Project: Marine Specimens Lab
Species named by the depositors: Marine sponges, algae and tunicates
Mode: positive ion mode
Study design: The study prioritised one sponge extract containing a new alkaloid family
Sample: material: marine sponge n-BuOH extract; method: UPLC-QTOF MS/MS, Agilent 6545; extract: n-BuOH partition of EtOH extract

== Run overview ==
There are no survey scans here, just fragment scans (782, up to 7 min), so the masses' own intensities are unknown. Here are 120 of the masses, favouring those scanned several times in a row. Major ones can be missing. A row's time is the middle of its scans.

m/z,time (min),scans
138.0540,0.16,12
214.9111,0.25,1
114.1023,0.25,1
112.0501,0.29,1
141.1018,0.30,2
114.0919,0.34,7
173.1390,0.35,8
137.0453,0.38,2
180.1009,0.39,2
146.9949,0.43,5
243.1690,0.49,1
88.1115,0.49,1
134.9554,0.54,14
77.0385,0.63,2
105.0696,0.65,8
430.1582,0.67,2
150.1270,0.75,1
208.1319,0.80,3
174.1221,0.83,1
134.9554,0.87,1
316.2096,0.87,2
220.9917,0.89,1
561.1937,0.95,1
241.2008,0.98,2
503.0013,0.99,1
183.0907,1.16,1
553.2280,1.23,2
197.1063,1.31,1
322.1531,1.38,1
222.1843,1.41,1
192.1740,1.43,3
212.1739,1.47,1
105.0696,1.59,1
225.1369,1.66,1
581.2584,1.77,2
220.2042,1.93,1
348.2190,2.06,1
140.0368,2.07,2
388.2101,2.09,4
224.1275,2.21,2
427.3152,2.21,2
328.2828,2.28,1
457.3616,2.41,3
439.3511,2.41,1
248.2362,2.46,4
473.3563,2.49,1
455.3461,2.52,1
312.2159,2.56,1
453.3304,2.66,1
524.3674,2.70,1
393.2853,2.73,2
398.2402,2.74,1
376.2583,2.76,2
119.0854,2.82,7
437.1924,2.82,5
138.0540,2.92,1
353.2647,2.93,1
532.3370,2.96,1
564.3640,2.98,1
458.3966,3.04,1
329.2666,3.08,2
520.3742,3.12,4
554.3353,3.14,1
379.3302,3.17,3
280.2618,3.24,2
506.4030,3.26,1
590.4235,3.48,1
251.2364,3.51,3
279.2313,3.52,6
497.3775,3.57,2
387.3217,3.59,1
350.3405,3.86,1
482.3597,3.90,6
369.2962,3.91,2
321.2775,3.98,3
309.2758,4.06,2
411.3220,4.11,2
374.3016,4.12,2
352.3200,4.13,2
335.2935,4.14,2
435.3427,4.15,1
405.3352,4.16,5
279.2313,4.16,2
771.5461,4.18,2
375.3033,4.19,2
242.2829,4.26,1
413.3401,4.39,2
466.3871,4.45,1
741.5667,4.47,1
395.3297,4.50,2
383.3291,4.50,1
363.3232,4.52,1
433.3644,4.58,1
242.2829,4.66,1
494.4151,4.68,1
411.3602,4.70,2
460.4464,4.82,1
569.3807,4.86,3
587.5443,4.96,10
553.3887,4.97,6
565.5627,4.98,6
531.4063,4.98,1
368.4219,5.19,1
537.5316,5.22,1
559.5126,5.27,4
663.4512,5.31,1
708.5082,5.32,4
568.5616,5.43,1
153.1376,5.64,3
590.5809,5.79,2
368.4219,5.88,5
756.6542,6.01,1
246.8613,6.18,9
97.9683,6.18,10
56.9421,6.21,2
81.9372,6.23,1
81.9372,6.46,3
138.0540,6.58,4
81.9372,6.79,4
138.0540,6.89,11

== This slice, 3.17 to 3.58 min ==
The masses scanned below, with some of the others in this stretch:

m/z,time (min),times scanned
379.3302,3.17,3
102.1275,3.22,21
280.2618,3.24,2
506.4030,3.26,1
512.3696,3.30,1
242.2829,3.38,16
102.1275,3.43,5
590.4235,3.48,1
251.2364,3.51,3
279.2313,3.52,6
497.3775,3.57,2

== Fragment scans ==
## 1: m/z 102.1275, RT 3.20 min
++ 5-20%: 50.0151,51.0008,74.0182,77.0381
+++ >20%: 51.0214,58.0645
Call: Ion C6H16N+, likely [M+H]+ of C6H15N; structure open.

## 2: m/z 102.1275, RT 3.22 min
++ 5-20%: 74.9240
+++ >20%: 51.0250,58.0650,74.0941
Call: Ion C6H16N+, likely [M+H]+ of C6H15N; structure open. A better scan would help confirm this.
Annotated peaks: 58.0650 C3H8N+ loss of C3H8
Structure candidates for C6H15N [M+H]+, most likely first: Triethylamine, CCN(CC)CC (35%); 1,3-Dimethylbutylamine, CC(C)CC(C)N (9%); 4-methylpentan-1-amine, CC(C)CCCN (7%); N,N-dimethylbutylamine, CCCCN(C)C (5%); not listed (44%)

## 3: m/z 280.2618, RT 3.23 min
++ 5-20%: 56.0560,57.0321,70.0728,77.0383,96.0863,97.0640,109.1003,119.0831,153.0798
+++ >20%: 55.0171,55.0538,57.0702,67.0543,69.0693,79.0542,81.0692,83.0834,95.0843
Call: The ion is C18H34NO+.
Annotated peaks: 55.0171 C3H3O+; 55.0538 C4H7+; 57.0321 C3H5O+; 57.0702 C4H9+; 67.0543 C5H7+; 69.0693 C5H9+; 77.0383 C6H5+; 79.0542 C6H7+; 81.0692 C6H9+; 95.0843 C7H11+; 97.0640 C6H9O+; 109.1003 C8H13+

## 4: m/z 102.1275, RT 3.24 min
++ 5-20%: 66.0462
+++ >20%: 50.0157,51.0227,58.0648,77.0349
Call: Ion C6H16N+, likely [M+H]+ of C6H15N; structure open.

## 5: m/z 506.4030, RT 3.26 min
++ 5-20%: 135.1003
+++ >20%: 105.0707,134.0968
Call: Formula candidates: C27H56NO7+, score 0.64. Low-mass fragments fit 134.0968 C9H12N+, 105.0707 C8H9+.

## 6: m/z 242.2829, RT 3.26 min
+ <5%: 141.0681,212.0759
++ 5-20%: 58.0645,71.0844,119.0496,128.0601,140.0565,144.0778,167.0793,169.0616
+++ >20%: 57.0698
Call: The ion is C16H36N+. Class: Organonitrogen compounds. A better scan would help confirm this.
Annotated peaks: 57.0698 C4H9+; 58.0645 C3H8N+; 71.0844 C5H11+

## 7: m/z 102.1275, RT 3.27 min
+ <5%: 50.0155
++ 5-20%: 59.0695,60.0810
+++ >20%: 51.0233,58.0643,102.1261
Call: Ion C6H16N+, likely [M+H]+ of C6H15N; structure open.

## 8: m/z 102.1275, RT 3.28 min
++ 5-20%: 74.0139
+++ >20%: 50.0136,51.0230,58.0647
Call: [M+H]+ of C6H15N, probably Triethylamine, CCN(CC)CC. Class: Organonitrogen compounds.
Annotated peaks: 58.0647 C3H8N+ loss of C3H8
Structure candidates for C6H15N [M+H]+, most likely first: Triethylamine, CCN(CC)CC (76%); not listed (24%)

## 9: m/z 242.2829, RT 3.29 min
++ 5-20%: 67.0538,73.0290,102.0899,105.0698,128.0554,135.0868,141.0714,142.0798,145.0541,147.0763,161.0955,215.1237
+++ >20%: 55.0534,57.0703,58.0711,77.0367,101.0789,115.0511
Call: The ion is C16H36N+. Much of the strong signal is not assigned to this ion.

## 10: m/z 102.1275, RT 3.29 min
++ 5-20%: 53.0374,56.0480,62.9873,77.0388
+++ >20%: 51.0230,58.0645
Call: Ion C6H16N+, likely [M+H]+ of C6H15N; structure open.

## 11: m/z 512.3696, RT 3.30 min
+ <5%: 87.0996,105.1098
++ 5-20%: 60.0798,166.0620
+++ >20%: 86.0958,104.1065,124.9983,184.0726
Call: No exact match. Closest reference: LPC 16:0 ([M]+ 496.3398), shifted by +16.0313 (+CH4). That gives C25H55NO7P+. Treat the relationship as a lead only.
Annotated peaks: 60.0798 C3H10N+; 86.0958 C5H12N+; 104.1065 C5H14NO+; 124.9983 C2H6O4P+; 184.0726 C5H15NO4P+

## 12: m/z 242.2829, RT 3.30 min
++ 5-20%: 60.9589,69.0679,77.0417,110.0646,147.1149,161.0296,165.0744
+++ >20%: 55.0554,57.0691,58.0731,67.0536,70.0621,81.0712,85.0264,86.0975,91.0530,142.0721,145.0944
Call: The ion is C16H36N+. Much of the strong signal is not assigned to this ion.

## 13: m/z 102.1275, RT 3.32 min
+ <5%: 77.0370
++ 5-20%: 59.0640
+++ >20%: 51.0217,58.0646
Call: [M+H]+ of C6H15N, probably Triethylamine, CCN(CC)CC. Class: Organonitrogen compounds.
Annotated peaks: 58.0646 C3H8N+ loss of C3H8
Structure candidates for C6H15N [M+H]+, most likely first: Triethylamine, CCN(CC)CC (76%); not listed (24%)

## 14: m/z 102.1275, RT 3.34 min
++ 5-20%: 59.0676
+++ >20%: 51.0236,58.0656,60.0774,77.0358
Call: Ion C6H16N+, likely [M+H]+ of C6H15N; structure open.

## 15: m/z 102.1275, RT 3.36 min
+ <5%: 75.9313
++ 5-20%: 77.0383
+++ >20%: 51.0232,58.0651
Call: Ion C6H16N+, likely [M+H]+ of C6H15N; structure open.

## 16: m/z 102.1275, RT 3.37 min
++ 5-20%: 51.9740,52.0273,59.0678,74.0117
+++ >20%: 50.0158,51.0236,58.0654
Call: Ion C6H16N+, likely [M+H]+ of C6H15N; structure open.

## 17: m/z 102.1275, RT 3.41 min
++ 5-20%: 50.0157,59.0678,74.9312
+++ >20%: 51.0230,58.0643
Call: [M+H]+ of C6H15N, probably Triethylamine, CCN(CC)CC. Class: Organonitrogen compounds.
Annotated peaks: 58.0643 C3H8N+ loss of C3H8
Structure candidates for C6H15N [M+H]+, most likely first: Triethylamine, CCN(CC)CC (76%); not listed (24%)

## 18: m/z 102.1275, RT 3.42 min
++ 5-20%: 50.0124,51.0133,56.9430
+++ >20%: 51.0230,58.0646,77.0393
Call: Ion C6H16N+, likely [M+H]+ of C6H15N; structure open. Class: Organonitrogen compounds. A better scan would help confirm this.
Annotated peaks: 58.0646 C3H8N+ loss of C3H8
Structure candidates for C6H15N [M+H]+, most likely first: Triethylamine, CCN(CC)CC (31%); 1,3-Dimethylbutylamine, CC(C)CC(C)N (7%); N,N-dimethylbutylamine, CCCCN(C)C (6%); hexylamine, CCCCCCN (5%); not listed (51%)

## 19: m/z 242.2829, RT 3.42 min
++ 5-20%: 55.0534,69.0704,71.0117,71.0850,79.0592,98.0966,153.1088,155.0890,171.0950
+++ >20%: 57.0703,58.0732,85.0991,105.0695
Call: The ion is C16H36N+.

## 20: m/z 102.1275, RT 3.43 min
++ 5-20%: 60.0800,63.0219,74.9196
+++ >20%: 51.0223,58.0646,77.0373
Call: Ion C6H16N+, likely [M+H]+ of C6H15N; structure open.

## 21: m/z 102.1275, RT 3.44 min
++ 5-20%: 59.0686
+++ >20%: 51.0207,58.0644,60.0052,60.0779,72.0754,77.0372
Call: The ion is C6H16N+. A better scan would help confirm this. Much of the strong signal is not assigned to this ion.

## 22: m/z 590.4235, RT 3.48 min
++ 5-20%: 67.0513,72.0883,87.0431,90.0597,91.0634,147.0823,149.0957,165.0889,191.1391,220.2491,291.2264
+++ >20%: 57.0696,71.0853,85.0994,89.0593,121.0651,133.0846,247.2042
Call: Tentatively CCCCCCCCCc1ccc(OCCOCCOCCOCCOCCOCCOCCOCCO)cc1 or a related isomer (C31H56O9, [M+NH4]+).
Annotated peaks: 57.0696 C4H9+; 71.0853 C5H11+; 87.0431 C4H7O2+; 121.0651 C8H9O+; 149.0957 C10H13O+; 247.2042 C17H27O+
Structure candidates for C31H56O9 [M+NH4]+, most likely first: CCCCCCCCCc1ccc(OCCOCCOCCOCCOCCOCCOCCOCCO)cc1 (42%); CCCCCCC(C)(C)c1ccc(OCCOCCOCCOCCOCCOCCOCCOCCO)cc1 (7%); CCC(C)CCC(CC)c1ccc(OCCOCCOCCOCCOCCOCCOCCOCCO)cc1 (3%); not listed (48%)

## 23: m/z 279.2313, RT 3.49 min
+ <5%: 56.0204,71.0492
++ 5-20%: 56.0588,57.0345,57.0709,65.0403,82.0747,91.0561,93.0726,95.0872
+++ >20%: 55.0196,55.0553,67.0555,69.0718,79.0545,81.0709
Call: The ion is C18H31O2+. A better scan would help confirm this.
Annotated peaks: 55.0553 C4H7+; 57.0345 C3H5O+; 57.0709 C4H9+; 67.0555 C5H7+; 71.0492 C4H7O+; 79.0545 C6H7+; 81.0709 C6H9+

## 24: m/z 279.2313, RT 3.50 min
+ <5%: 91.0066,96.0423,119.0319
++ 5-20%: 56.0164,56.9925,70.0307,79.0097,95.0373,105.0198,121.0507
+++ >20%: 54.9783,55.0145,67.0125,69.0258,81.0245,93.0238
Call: The ion is C18H31O2+. A better scan would help confirm this. Much of the strong signal is not assigned to this ion.

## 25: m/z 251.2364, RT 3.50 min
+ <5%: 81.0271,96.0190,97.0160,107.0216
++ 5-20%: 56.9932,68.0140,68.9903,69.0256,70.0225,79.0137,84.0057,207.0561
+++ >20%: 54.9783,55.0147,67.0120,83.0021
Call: Ion formula probably C17H31O+. A better scan would help confirm this. Much of the strong signal is not assigned to this ion.

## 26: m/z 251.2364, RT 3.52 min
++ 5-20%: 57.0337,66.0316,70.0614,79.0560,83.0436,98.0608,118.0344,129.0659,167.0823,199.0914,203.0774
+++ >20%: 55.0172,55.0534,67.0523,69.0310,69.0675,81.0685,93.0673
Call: Ion formula probably C17H31O+. A better scan would help confirm this. Much of the strong signal is not assigned to this ion.

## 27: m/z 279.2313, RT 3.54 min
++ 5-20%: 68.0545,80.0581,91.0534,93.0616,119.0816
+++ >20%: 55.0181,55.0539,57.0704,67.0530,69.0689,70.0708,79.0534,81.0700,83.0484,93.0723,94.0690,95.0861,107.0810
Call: Low-mass fragments fit 95.0861 C7H11+, 81.0700 C6H9+, 69.0689 C5H9+, 57.0704 C4H9+, 55.0539 C4H7+, 55.0181 C3H3O+.

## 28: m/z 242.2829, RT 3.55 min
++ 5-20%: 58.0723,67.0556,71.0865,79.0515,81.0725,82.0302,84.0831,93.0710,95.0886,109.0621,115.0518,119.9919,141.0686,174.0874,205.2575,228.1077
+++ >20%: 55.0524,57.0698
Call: The ion is C16H36N+.

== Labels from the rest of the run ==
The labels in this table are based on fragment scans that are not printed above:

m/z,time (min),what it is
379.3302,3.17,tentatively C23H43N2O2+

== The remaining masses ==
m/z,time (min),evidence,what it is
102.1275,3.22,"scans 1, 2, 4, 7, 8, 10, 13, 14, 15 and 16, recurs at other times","likely Triethylamine, C6H15N [M+H]+, usually a lab contaminant (perhaps background, or a peak's tail)"
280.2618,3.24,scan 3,C18H34NO+
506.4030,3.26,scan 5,unassigned
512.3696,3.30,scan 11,C25H55NO7P+
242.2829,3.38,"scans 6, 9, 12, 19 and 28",probably C16H36N+
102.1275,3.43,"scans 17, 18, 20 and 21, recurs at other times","likely Triethylamine, C6H15N [M+H]+, usually a lab contaminant (perhaps background, or a peak's tail)"
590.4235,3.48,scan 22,"tentatively CCCCCCCCCc1ccc(OCCOCCOCCOCCOCCOCCOCCOCCO)cc1 or an isomer, C31H56O9 [M+NH4]+, usually a lab contaminant"
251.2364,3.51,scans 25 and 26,tentatively C17H31O+ (the spectrum may be mixed)
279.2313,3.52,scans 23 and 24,probably C18H31O2+
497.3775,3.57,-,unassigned